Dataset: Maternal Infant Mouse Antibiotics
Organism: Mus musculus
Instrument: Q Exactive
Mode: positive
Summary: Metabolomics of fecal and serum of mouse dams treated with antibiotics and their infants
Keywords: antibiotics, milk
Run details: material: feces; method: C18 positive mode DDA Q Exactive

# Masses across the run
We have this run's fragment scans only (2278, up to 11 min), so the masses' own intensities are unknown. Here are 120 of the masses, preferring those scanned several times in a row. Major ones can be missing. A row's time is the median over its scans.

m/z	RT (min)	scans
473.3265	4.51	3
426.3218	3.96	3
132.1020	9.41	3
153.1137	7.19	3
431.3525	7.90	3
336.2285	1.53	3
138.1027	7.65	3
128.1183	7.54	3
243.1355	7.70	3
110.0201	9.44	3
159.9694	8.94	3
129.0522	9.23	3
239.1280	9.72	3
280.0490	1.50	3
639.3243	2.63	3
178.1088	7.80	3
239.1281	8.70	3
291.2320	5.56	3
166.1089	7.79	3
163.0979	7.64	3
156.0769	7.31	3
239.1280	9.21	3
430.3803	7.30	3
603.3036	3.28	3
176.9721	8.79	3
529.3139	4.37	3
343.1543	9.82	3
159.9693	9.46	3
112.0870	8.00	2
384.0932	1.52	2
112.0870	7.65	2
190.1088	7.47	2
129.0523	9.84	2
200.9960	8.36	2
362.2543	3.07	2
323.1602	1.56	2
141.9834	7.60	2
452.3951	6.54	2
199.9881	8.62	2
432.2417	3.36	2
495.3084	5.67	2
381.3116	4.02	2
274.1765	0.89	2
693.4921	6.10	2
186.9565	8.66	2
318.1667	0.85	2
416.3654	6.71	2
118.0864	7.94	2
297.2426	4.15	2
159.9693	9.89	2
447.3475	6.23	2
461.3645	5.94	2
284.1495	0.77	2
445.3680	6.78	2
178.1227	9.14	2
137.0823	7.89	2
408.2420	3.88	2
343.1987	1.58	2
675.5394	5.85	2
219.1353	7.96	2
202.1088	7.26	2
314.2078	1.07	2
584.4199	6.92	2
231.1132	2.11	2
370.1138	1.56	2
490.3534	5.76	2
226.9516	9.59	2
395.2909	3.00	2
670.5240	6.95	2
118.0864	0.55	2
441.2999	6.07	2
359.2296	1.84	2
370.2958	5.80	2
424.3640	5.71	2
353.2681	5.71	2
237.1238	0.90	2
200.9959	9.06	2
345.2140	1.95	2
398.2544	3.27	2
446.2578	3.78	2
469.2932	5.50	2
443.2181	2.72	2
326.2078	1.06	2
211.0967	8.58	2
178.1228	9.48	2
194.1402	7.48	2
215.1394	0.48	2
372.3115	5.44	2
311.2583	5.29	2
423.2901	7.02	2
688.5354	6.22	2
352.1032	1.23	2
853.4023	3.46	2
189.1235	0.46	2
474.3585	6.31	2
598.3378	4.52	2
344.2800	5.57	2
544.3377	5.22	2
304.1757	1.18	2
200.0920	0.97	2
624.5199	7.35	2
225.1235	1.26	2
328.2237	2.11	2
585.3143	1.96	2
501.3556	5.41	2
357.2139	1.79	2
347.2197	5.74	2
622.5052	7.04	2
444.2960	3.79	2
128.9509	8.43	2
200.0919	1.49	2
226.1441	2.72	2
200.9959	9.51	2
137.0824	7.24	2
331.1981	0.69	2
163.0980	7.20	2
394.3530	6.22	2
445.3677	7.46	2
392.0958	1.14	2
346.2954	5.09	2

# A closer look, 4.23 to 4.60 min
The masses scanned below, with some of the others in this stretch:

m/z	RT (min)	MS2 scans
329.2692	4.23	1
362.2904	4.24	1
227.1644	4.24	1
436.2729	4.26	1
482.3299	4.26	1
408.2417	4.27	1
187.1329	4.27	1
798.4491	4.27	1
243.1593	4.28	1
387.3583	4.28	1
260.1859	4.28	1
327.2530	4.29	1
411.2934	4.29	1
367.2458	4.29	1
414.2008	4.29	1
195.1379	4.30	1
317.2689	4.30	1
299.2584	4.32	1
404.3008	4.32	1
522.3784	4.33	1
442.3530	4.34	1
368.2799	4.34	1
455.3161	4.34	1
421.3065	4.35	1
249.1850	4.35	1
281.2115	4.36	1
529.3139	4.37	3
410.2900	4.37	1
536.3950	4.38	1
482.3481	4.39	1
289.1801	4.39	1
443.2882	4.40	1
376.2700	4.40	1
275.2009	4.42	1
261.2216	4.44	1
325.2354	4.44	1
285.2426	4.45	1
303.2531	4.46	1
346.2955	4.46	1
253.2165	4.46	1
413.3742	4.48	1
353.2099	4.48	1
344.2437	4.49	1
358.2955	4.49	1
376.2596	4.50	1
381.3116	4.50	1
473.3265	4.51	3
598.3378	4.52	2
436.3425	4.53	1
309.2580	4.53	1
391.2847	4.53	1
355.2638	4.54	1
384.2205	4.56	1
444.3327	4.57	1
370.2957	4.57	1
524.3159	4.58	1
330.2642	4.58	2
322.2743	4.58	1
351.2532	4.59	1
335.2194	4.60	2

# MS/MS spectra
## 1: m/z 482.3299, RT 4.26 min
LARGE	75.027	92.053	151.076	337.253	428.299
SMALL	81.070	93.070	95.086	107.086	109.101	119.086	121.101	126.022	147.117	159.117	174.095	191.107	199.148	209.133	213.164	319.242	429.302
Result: Likely formula C27H47NO4S ([M+H]+, ion C27H48NO4S+). Estimated probability 0.95. Likely class: Steroids and steroid derivatives.
Peak formulas, by exact mass: 428.299 C27H42NOS+ loss of 3 H2O; 337.253 C24H33O+; 319.242 C24H31+; 213.164 C16H21+; 209.133 C16H17+; 199.148 C15H19+; 191.107 C12H15O2+; 174.095 C8H16NOS+; 159.117 C12H15+; 151.076 C9H11O2+; 147.117 C11H15+; 126.022 C2H8NO3S+; 119.086 C9H11+; 109.101 C8H13+; 107.086 C8H11+; 95.086 C7H11+; 93.070 C7H9+; 92.053 C3H10NS+; 81.070 C6H9+; 75.027 C3H7S+
Candidates for C27H47NO4S [M+H]+, with the chance of each: CSCCNC(=O)CCC(C)C1CCC2C3C(O)CC4CC(O)CCC4(C)C3CC(O)C12C: 0.45; CSCCNC(=O)CCC(C)C1CCC2C3C(O)C(O)C4CC(O)CCC4(C)C3CCC12C: 0.14; CSCCNC(=O)CCC(C)C1C(O)CC2C3C(O)CC4CC(O)CCC4(C)C3CCC21C (in silico): 0.03; something else: 0.38

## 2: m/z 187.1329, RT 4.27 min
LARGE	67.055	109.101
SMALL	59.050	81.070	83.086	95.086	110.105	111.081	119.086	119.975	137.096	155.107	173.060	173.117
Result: Likely formula C10H18O3 ([M+H]+, ion C10H19O3+). Estimated probability 0.98.
Peak formulas, by exact mass: 173.117 C9H17O3+ loss of CH2; 155.107 C9H15O2+ loss of CH4O; 137.096 C9H13O+; 119.086 C9H11+; 111.081 C7H11O+ loss of C3H8O2; 109.101 C8H13+ loss of C2H6O3; 95.086 C7H11+ loss of C3H8O3; 83.086 C6H11+; 81.070 C6H9+; 67.055 C5H7+; 59.050 C3H7O+
Candidates for C10H18O3 [M+H]+, with the chance of each: Methyl 9-oxononanoate, COC(=O)CCCCCCCC=O: 0.17; something else: 0.83

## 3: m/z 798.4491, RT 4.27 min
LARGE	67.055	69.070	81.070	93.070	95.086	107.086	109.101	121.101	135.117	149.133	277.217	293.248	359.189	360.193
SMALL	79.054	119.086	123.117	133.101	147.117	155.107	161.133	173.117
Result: Fragments with one fitting formula: 173.117 C9H17O3+, 161.133 C12H17+, 155.107 C9H15O2+, 149.133 C11H17+, 147.117 C11H15+, 135.117 C10H15+, 133.101 C10H13+, 123.117 C9H15+, 119.086 C9H11+, 109.101 C8H13+, 107.086 C8H11+, 95.086 C7H11+, 93.070 C7H9+, 81.070 C6H9+, 79.054 C6H7+, 69.070 C5H9+, 67.055 C5H7+.

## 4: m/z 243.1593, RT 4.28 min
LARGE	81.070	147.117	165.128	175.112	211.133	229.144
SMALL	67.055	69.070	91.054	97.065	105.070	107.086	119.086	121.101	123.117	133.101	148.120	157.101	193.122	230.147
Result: A weak lead: FA 12:2;O2 methyl ester, C13H22O4, [M+H]+. Estimated probability 0.54.
Peak formulas, by exact mass: 229.144 C12H21O4+ loss of CH2; 211.133 C12H19O3+ loss of CH4O; 193.122 C12H17O2+; 175.112 C12H15O+; 165.128 C11H17O+ loss of C2H6O3; 157.101 C12H13+; 147.117 C11H15+; 133.101 C10H13+; 123.117 C9H15+; 119.086 C9H11+; 107.086 C8H11+; 105.070 C8H9+; 97.065 C6H9O+; 91.054 C7H7+; 81.070 C6H9+; 69.070 C5H9+; 67.055 C5H7+

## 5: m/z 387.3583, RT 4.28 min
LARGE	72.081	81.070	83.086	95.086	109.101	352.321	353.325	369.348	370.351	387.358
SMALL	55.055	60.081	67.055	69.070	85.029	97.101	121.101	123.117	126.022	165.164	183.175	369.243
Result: Likely formula C22H46N2O3 ([M+H]+, ion C22H47N2O3+). Estimated probability 0.92.
Peak formulas, by exact mass: 387.358 precursor; 369.348 C22H45N2O2+ loss of H2O; 352.321 C22H42NO2+ loss of H2O + NH3; 183.175 C12H23O+; 165.164 C12H21+; 123.117 C9H15+; 109.101 C8H13+; 97.101 C7H13+; 95.086 C7H11+; 85.029 C4H5O2+; 83.086 C6H11+; 81.070 C6H9+; 72.081 C4H10N+; 69.070 C5H9+; 67.055 C5H7+; 60.081 C3H10N+; 55.055 C4H7+

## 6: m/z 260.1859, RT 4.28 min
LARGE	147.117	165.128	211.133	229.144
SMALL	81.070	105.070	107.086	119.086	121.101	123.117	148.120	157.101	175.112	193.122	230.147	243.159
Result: Appears at about the same time as scan 4, and the two masses fit one molecule, C13H22O4, as [M+H]+ there and [M+NH4]+ here. The ion is then C13H26NO4+.
Peak formulas, by exact mass: 243.159 C13H23O4+ loss of NH3; 229.144 C12H21O4+ loss of CH5N; 211.133 C12H19O3+; 193.122 C12H17O2+; 175.112 C12H15O+; 165.128 C11H17O+; 157.101 C12H13+; 147.117 C11H15+; 123.117 C9H15+; 119.086 C9H11+; 107.086 C8H11+; 105.070 C8H9+; 81.070 C6H9+

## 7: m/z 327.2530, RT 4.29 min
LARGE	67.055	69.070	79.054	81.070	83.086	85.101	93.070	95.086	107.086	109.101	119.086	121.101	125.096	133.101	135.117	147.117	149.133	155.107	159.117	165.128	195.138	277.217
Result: Likely formula C19H34O4 ([M+H]+, ion C19H35O4+). Estimated probability 0.80.
Peak formulas, by exact mass: 277.217 C18H29O2+; 195.138 C12H19O2+; 165.128 C11H17O+; 159.117 C12H15+; 155.107 C9H15O2+; 149.133 C11H17+; 147.117 C11H15+; 135.117 C10H15+; 133.101 C10H13+; 125.096 C8H13O+; 119.086 C9H11+; 109.101 C8H13+; 107.086 C8H11+; 95.086 C7H11+; 93.070 C7H9+; 85.101 C6H13+; 83.086 C6H11+; 81.070 C6H9+; 79.054 C6H7+; 69.070 C5H9+; 67.055 C5H7+

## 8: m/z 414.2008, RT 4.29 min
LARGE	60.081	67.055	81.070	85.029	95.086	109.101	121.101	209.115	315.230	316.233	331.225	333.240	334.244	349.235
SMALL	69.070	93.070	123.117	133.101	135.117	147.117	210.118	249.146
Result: Likely formula C19H34O6S ([M+Na]+, ion C19H34NaO6S+). The selected precursor is its M+1 isotope peak. Estimated probability 0.71.

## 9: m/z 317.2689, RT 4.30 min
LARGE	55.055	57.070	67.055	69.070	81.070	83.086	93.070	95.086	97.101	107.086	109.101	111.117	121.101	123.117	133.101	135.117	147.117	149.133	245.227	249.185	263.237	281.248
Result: Likely 9,10-Dihydroxystearic acid, CCCCCCCCC(O)C(O)CCCCCCCC(=O)O or a close isomer (C18H36O4, [M+H]+). Estimated probability 0.84.
Peak formulas, by exact mass: 281.248 C18H33O2+ loss of 2 H2O; 263.237 C18H31O+ loss of 3 H2O; 245.227 C18H29+; 149.133 C11H17+; 147.117 C11H15+; 135.117 C10H15+; 133.101 C10H13+; 123.117 C9H15+; 111.117 C8H15+; 109.101 C8H13+; 107.086 C8H11+; 97.101 C7H13+; 95.086 C7H11+; 93.070 C7H9+; 83.086 C6H11+; 81.070 C6H9+; 69.070 C5H9+; 67.055 C5H7+; 57.070 C4H9+; 55.055 C4H7+

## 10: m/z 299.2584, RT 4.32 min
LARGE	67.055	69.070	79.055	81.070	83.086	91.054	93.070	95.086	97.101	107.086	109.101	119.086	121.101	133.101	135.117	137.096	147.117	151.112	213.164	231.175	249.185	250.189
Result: Comes out with scan 9, and together they fit one molecule, C18H36O4, as [M+H]+ there and [M+H-H2O]+ here. That would make the ion C18H35O3+.
Peak formulas, by exact mass: 151.112 C10H15O+; 147.117 C11H15+; 137.096 C9H13O+; 135.117 C10H15+; 133.101 C10H13+; 119.086 C9H11+; 109.101 C8H13+; 107.086 C8H11+; 97.101 C7H13+; 95.086 C7H11+; 93.070 C7H9+; 91.054 C7H7+; 83.086 C6H11+; 81.070 C6H9+; 79.055 C6H7+; 69.070 C5H9+; 67.055 C5H7+

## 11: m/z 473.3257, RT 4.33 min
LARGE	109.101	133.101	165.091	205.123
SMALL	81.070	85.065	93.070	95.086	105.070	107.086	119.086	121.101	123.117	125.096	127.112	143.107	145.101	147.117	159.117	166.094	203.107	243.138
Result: Composition C29H45O5+; not identified further. Estimated probability 1.00.
Peak formulas, by exact mass: 243.138 C16H19O2+; 205.123 C13H17O2+; 203.107 C13H15O2+; 165.091 C10H13O2+; 159.117 C12H15+; 147.117 C11H15+; 145.101 C11H13+; 143.107 C8H15O2+; 133.101 C10H13+; 127.112 C8H15O+; 125.096 C8H13O+; 123.117 C9H15+; 119.086 C9H11+; 109.101 C8H13+; 107.086 C8H11+; 105.070 C8H9+; 95.086 C7H11+; 93.070 C7H9+; 85.065 C5H9O+; 81.070 C6H9+
Candidates for C29H44O5 [M+H]+, with the chance of each: COc1cc(C)c(OC)c(CC=C(C)CC(O)C=C(C)CCCC(C)C(=O)CC2OC2(C)C)c1: 0.05; COc1cc(C)c(OC)c(CC=C(C)CC(=O)C=C(C)CCCC(C)C(=O)CCC(C)(C)O)c1: 0.04; COc1cc(C)c(OC)c(CC=C(C)CC(O)C=C(C)CCC=C(C)C2CC(O)C(C)(C)O2)c1: 0.04; COc1cc(C)c(OC)c(CC=C(C)CC(=O)CC2(C)CCCC2(C)C(=O)CCC(C)(C)O)c1: 0.03; COc1cc(C)c(OC)c(CC=C(C)CC(=O)C=C(C)CCC=C(C)CCC(O)C(C)(C)O)c1: 0.03; something else: 0.81

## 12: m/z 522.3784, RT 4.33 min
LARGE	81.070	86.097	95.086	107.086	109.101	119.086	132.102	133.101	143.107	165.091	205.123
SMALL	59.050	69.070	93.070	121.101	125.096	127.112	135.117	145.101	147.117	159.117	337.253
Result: Composition C30H52NO6+; not identified further. Estimated probability 0.93.
Peak formulas, by exact mass: 205.123 C13H17O2+; 165.091 C10H13O2+; 159.117 C12H15+; 147.117 C11H15+; 145.101 C11H13+; 143.107 C8H15O2+; 135.117 C10H15+; 133.101 C10H13+; 127.112 C8H15O+; 125.096 C8H13O+; 119.086 C9H11+; 109.101 C8H13+; 107.086 C8H11+; 95.086 C7H11+; 93.070 C7H9+; 81.070 C6H9+; 69.070 C5H9+; 59.050 C3H7O+

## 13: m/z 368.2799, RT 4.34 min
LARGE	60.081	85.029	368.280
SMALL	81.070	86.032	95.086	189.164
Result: Level 3: CAR 14:2 | C21H37NO4 | [M+H]+. Double-bond position and branching are not determined.
Peak formulas, by exact mass: 368.280 precursor; 189.164 C14H21+; 95.086 C7H11+; 85.029 C4H5O2+; 81.070 C6H9+; 60.081 C3H10N+

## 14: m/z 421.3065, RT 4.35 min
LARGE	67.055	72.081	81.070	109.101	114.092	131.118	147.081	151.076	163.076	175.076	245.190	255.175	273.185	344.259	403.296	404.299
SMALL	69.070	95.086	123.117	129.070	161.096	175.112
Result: Likely formula C24H40N2O4 ([M+H]+, ion C24H41N2O4+). Estimated probability 0.83.
Peak formulas, by exact mass: 403.296 C24H39N2O3+ loss of H2O; 344.259 C22H34NO2+ loss of C2H7NO2; 273.185 C18H25O2+; 245.190 C17H25O+; 175.112 C12H15O+; 175.076 C11H11O2+; 163.076 C10H11O2+; 161.096 C11H13O+; 151.076 C9H11O2+; 147.081 C10H11O+; 131.118 C6H15N2O+; 129.070 C10H9+; 123.117 C9H15+; 114.092 C6H12NO+; 109.101 C8H13+; 95.086 C7H11+; 81.070 C6H9+; 72.081 C4H10N+; 69.070 C5H9+; 67.055 C5H7+

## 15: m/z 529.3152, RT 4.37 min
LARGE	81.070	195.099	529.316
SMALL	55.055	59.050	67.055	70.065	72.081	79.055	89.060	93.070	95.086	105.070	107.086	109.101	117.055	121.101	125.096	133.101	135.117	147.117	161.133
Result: Fragments with one fitting formula: 161.133 C12H17+, 147.117 C11H15+, 135.117 C10H15+, 133.101 C10H13+, 125.096 C8H13O+, 117.055 C5H9O3+, 109.101 C8H13+, 107.086 C8H11+, 105.070 C8H9+, 95.086 C7H11+, 93.070 C7H9+, 89.060 C4H9O2+, 81.070 C6H9+, 79.055 C6H7+, 72.081 C4H10N+, 70.065 C4H8N+, 67.055 C5H7+, 59.050 C3H7O+, 55.055 C4H7+.

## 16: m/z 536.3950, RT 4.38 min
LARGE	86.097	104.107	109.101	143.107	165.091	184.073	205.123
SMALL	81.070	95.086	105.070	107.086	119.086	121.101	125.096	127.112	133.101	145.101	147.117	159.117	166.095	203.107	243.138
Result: Candidate ion formulas, none certain: C31H54NO6+ 0.89. If C31H54NO6+: peaks explained: 243.138 C16H19O2+, 205.123 C13H17O2+, 203.107 C13H15O2+, 165.091 C10H13O2+, 159.117 C12H15+, 147.117 C11H15+, 145.101 C11H13+, 143.107 C8H15O2+, 133.101 C10H13+, 127.112 C8H15O+, 125.096 C8H13O+, 119.086 C9H11+, 109.101 C8H13+, 107.086 C8H11+, 105.070 C8H9+, 95.086 C7H11+, 81.070 C6H9+.

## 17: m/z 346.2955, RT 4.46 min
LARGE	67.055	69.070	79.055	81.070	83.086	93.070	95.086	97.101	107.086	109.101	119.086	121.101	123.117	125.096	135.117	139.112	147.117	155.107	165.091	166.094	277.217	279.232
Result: Likely formula C19H36O4 ([M+NH4]+, ion C19H40NO4+). Estimated probability 0.90.
Peak formulas, by exact mass: 279.232 C18H31O2+; 165.091 C10H13O2+; 155.107 C9H15O2+; 147.117 C11H15+; 139.112 C9H15O+; 135.117 C10H15+; 125.096 C8H13O+; 123.117 C9H15+; 119.086 C9H11+; 109.101 C8H13+; 107.086 C8H11+; 97.101 C7H13+; 95.086 C7H11+; 93.070 C7H9+; 83.086 C6H11+; 81.070 C6H9+; 79.055 C6H7+; 69.070 C5H9+; 67.055 C5H7+

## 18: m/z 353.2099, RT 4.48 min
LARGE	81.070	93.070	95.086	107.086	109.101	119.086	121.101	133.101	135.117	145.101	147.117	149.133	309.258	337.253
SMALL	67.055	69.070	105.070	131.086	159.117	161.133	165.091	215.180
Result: Fragments with one fitting formula: 165.091 C10H13O2+, 161.133 C12H17+, 159.117 C12H15+, 149.133 C11H17+, 147.117 C11H15+, 145.101 C11H13+, 135.117 C10H15+, 133.101 C10H13+, 131.086 C10H11+, 119.086 C9H11+, 109.101 C8H13+, 107.086 C8H11+, 105.070 C8H9+, 95.086 C7H11+, 93.070 C7H9+, 81.070 C6H9+, 69.070 C5H9+, 67.055 C5H7+.

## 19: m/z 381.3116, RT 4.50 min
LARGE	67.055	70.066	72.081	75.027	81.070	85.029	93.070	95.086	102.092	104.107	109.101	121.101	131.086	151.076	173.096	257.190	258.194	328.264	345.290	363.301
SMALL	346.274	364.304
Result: Tentative composition C22H41N2O3+. Estimated probability 0.50.
Peak formulas, by exact mass: 363.301 C22H39N2O2+ loss of H2O; 346.274 C22H36NO2+ loss of H2O + NH3; 345.290 C22H37N2O+ loss of 2 H2O; 328.264 C22H34NO+ loss of 2 H2O + NH3; 173.096 C12H13O+; 151.076 C9H11O2+; 131.086 C10H11+; 109.101 C8H13+; 104.107 C5H14NO+; 102.092 C5H12NO+; 95.086 C7H11+; 93.070 C7H9+; 85.029 C4H5O2+; 81.070 C6H9+; 72.081 C4H10N+; 70.066 C4H8N+; 67.055 C5H7+

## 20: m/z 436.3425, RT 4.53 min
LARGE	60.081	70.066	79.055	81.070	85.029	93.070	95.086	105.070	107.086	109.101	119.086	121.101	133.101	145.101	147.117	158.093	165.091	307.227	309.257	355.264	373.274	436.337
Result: Composition C26H46NO4+; not identified further. Estimated probability 0.95.
Peak formulas, by exact mass: 373.274 C24H37O3+; 355.264 C24H35O2+; 309.257 C23H33+; 307.227 C19H31O3+; 165.091 C10H13O2+; 147.117 C11H15+; 145.101 C11H13+; 133.101 C10H13+; 119.086 C9H11+; 109.101 C8H13+; 107.086 C8H11+; 105.070 C8H9+; 95.086 C7H11+; 93.070 C7H9+; 85.029 C4H5O2+; 81.070 C6H9+; 79.055 C6H7+; 70.066 C4H8N+; 60.081 C3H10N+

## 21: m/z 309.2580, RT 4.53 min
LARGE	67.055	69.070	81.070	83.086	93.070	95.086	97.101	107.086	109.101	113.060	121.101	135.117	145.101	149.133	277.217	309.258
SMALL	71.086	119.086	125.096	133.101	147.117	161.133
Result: Composition C23H33+; not identified further. May be an in-source fragment. Estimated probability 0.96.
Peak formulas, by exact mass: 309.258 precursor; 161.133 C12H17+; 149.133 C11H17+; 147.117 C11H15+; 145.101 C11H13+; 135.117 C10H15+; 133.101 C10H13+; 119.086 C9H11+; 109.101 C8H13+; 107.086 C8H11+; 97.101 C7H13+; 95.086 C7H11+; 93.070 C7H9+; 83.086 C6H11+; 81.070 C6H9+; 71.086 C5H11+; 69.070 C5H9+; 67.055 C5H7+

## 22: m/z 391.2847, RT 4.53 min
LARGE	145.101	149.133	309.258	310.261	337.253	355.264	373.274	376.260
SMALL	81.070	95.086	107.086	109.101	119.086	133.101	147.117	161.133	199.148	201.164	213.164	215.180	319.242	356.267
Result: Level 2: 12-Ketolithocholic acid | C24H38O4 | [M+H]+ | CC(CCC(=O)O)C1CCC2C3CCC4CC(O)CCC4(C)C3CC(=O)C12C.
Peak formulas, by exact mass: 373.274 C24H37O3+ loss of H2O; 355.264 C24H35O2+ loss of 2 H2O; 337.253 C24H33O+ loss of 3 H2O; 319.242 C24H31+; 309.258 C23H33+; 215.180 C16H23+; 213.164 C16H21+; 201.164 C15H21+; 199.148 C15H19+; 161.133 C12H17+; 149.133 C11H17+; 147.117 C11H15+; 145.101 C11H13+; 133.101 C10H13+; 119.086 C9H11+; 109.101 C8H13+; 107.086 C8H11+; 95.086 C7H11+; 81.070 C6H9+

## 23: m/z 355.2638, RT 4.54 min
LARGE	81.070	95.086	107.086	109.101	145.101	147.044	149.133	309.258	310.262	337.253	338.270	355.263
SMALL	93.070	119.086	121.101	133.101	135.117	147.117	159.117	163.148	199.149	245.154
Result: Composition C24H35O2+; not identified further. Estimated probability 1.00.
Peak formulas, by exact mass: 355.263 precursor; 337.253 C24H33O+ loss of H2O; 309.258 C23H33+ loss of CH2O2; 245.154 C16H21O2+; 199.149 C15H19+; 163.148 C12H19+; 159.117 C12H15+; 149.133 C11H17+; 147.117 C11H15+; 147.044 C9H7O2+; 145.101 C11H13+; 135.117 C10H15+; 133.101 C10H13+; 119.086 C9H11+; 109.101 C8H13+; 107.086 C8H11+; 95.086 C7H11+; 93.070 C7H9+; 81.070 C6H9+

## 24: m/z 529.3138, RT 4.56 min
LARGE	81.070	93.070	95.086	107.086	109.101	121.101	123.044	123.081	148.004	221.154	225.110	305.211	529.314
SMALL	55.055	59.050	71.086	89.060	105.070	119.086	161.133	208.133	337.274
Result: Ion C23H45F3N4O4P+; neutral C23H44F3N4O4P, RDBE 3; structure open.
Peak formulas, by exact mass: 529.314 precursor; 161.133 C12H17+; 123.081 C8H11O+; 119.086 C9H11+; 109.101 C8H13+; 107.086 C8H11+; 105.070 C8H9+; 95.086 C7H11+; 93.070 C7H9+; 81.070 C6H9+; 71.086 C5H11+; 59.050 C3H7O+; 55.055 C4H7+

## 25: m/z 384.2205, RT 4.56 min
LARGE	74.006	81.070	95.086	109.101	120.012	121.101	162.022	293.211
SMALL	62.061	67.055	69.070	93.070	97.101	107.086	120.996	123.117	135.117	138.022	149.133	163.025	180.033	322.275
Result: Composition C20H34NO4S+; not identified further. Estimated probability 0.98.
Peak formulas, by exact mass: 293.211 C18H29O3+ loss of C2H5NOS; 180.033 C5H10NO4S+; 162.022 C5H8NO3S+; 149.133 C11H17+; 138.022 C3H8NO3S+; 135.117 C10H15+; 123.117 C9H15+; 120.996 C3H5O3S+; 120.012 C3H6NO2S+; 109.101 C8H13+; 107.086 C8H11+; 97.101 C7H13+; 95.086 C7H11+; 93.070 C7H9+; 81.070 C6H9+; 74.006 C2H4NS+; 69.070 C5H9+; 67.055 C5H7+; 62.061 C2H8NO+

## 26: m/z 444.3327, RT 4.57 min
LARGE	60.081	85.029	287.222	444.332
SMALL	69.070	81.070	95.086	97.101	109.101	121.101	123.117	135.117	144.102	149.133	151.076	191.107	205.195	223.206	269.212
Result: acylcarnitine; CAR 17:1;O2; C24H45NO6; [M+H]+. The places of the oxygens and of any double bond are not determined.
Peak formulas, by exact mass: 444.332 precursor; 287.222 C16H31O4+; 269.212 C16H29O3+; 223.206 C15H27O+; 205.195 C15H25+; 191.107 C12H15O2+; 151.076 C9H11O2+; 149.133 C11H17+; 144.102 C7H14NO2+; 135.117 C10H15+; 123.117 C9H15+; 109.101 C8H13+; 97.101 C7H13+; 95.086 C7H11+; 85.029 C4H5O2+; 81.070 C6H9+; 69.070 C5H9+; 60.081 C3H10N+

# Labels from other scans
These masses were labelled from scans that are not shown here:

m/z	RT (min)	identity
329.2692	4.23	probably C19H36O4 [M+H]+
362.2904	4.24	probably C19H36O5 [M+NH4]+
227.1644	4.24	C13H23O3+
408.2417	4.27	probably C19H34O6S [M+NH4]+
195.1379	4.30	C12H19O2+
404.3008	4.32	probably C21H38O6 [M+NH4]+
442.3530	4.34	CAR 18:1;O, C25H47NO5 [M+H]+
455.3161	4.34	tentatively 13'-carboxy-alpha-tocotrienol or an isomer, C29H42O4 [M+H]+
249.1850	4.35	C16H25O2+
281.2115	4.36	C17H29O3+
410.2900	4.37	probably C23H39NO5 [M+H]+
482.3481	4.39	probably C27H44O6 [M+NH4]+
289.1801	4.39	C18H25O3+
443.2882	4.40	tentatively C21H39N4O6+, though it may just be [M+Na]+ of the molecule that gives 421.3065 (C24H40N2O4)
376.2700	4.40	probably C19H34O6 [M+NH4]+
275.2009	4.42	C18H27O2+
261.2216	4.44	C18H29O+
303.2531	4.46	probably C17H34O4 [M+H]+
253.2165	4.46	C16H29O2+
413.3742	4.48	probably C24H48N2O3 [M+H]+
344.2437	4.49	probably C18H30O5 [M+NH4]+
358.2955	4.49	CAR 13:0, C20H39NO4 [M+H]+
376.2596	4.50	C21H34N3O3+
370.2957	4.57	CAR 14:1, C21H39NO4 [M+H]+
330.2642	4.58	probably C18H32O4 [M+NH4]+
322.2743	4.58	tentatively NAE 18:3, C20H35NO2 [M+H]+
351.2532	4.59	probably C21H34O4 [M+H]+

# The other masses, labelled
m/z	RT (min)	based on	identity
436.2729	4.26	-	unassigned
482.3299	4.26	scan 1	probably C27H47NO4S [M+H]+
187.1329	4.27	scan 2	probably C10H18O3 [M+H]+
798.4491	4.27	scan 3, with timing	probably [2M+NH4]+ of the molecule that gives 408.2417 (C19H34O6S)
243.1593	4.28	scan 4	tentatively FA 12:2;O2 methyl ester, C13H22O4 [M+H]+
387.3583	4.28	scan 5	probably C22H46N2O3 [M+H]+
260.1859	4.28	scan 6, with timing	probably [M+NH4]+ of the molecule that gives 243.1593 (tentatively FA 12:2;O2 methyl ester)
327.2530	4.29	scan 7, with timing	probably [M+H-H2O]+ of the molecule that gives 362.2904 (C19H36O5)
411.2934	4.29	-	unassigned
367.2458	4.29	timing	probably [M+Na]+ of the molecule that gives 362.2904 (C19H36O5)
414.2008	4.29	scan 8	perhaps an isotope peak of C19H34NaO6S+
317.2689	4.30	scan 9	likely 9,10-Dihydroxystearic acid or an isomer, C18H36O4 [M+H]+
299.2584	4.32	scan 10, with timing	probably [M+H-H2O]+ of the molecule that gives 317.2689 (likely 9,10-Dihydroxystearic acid or an isomer)
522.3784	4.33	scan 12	C30H52NO6+
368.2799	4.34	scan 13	CAR 14:2, C21H37NO4 [M+H]+
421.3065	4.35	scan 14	probably C24H40N2O4 [M+H]+
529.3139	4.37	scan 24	C23H45F3N4O4P+
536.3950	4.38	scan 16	unassigned
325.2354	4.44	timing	probably [M+Na]+ of the molecule that gives 303.2531 (C17H34O4)
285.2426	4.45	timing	probably [M+H-H2O]+ of the molecule that gives 303.2531 (C17H34O4)
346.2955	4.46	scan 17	probably C19H36O4 [M+NH4]+
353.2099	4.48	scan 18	unassigned
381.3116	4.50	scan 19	tentatively C22H41N2O3+
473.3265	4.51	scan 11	C29H45O5+
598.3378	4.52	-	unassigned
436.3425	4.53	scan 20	C26H46NO4+
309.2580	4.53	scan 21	probably C23H33+
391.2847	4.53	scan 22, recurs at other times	putatively 12-Ketolithocholic acid, C24H38O4 [M+H]+ (perhaps background, or a peak's tail)
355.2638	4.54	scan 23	C24H35O2+
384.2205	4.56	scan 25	C20H34NO4S+
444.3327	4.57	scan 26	CAR 17:1;O2, C24H45NO6 [M+H]+
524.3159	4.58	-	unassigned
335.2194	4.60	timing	probably [M+Na]+ of the molecule that gives 330.2642 (C18H32O4)

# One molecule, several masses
- At 4.24 min, 3 masses probably come from one molecule, C19H36O5: 362.2904 [M+NH4]+, 367.2458 [M+Na]+ and 327.2530 [M+H-H2O]+.
- At 4.27 min, 2 masses probably come from one molecule, C19H34O6S: 408.2417 [M+NH4]+ and 798.4491 [2M+NH4]+.
- At 4.28 min, 2 masses probably come from one molecule, tentatively FA 12:2;O2 methyl ester (C13H22O4): 243.1593 [M+H]+ and 260.1859 [M+NH4]+.
- At 4.30 min, 2 masses probably come from one molecule, likely 9,10-Dihydroxystearic acid or an isomer (C18H36O4): 317.2689 [M+H]+ and 299.2584 [M+H-H2O]+.
- At 4.46 min, 3 masses probably come from one molecule, C17H34O4: 303.2531 [M+H]+, 325.2354 [M+Na]+ and 285.2426 [M+H-H2O]+.
- At 4.58 min, 2 masses probably come from one molecule, C18H32O4: 330.2642 [M+NH4]+ and 335.2194 [M+Na]+.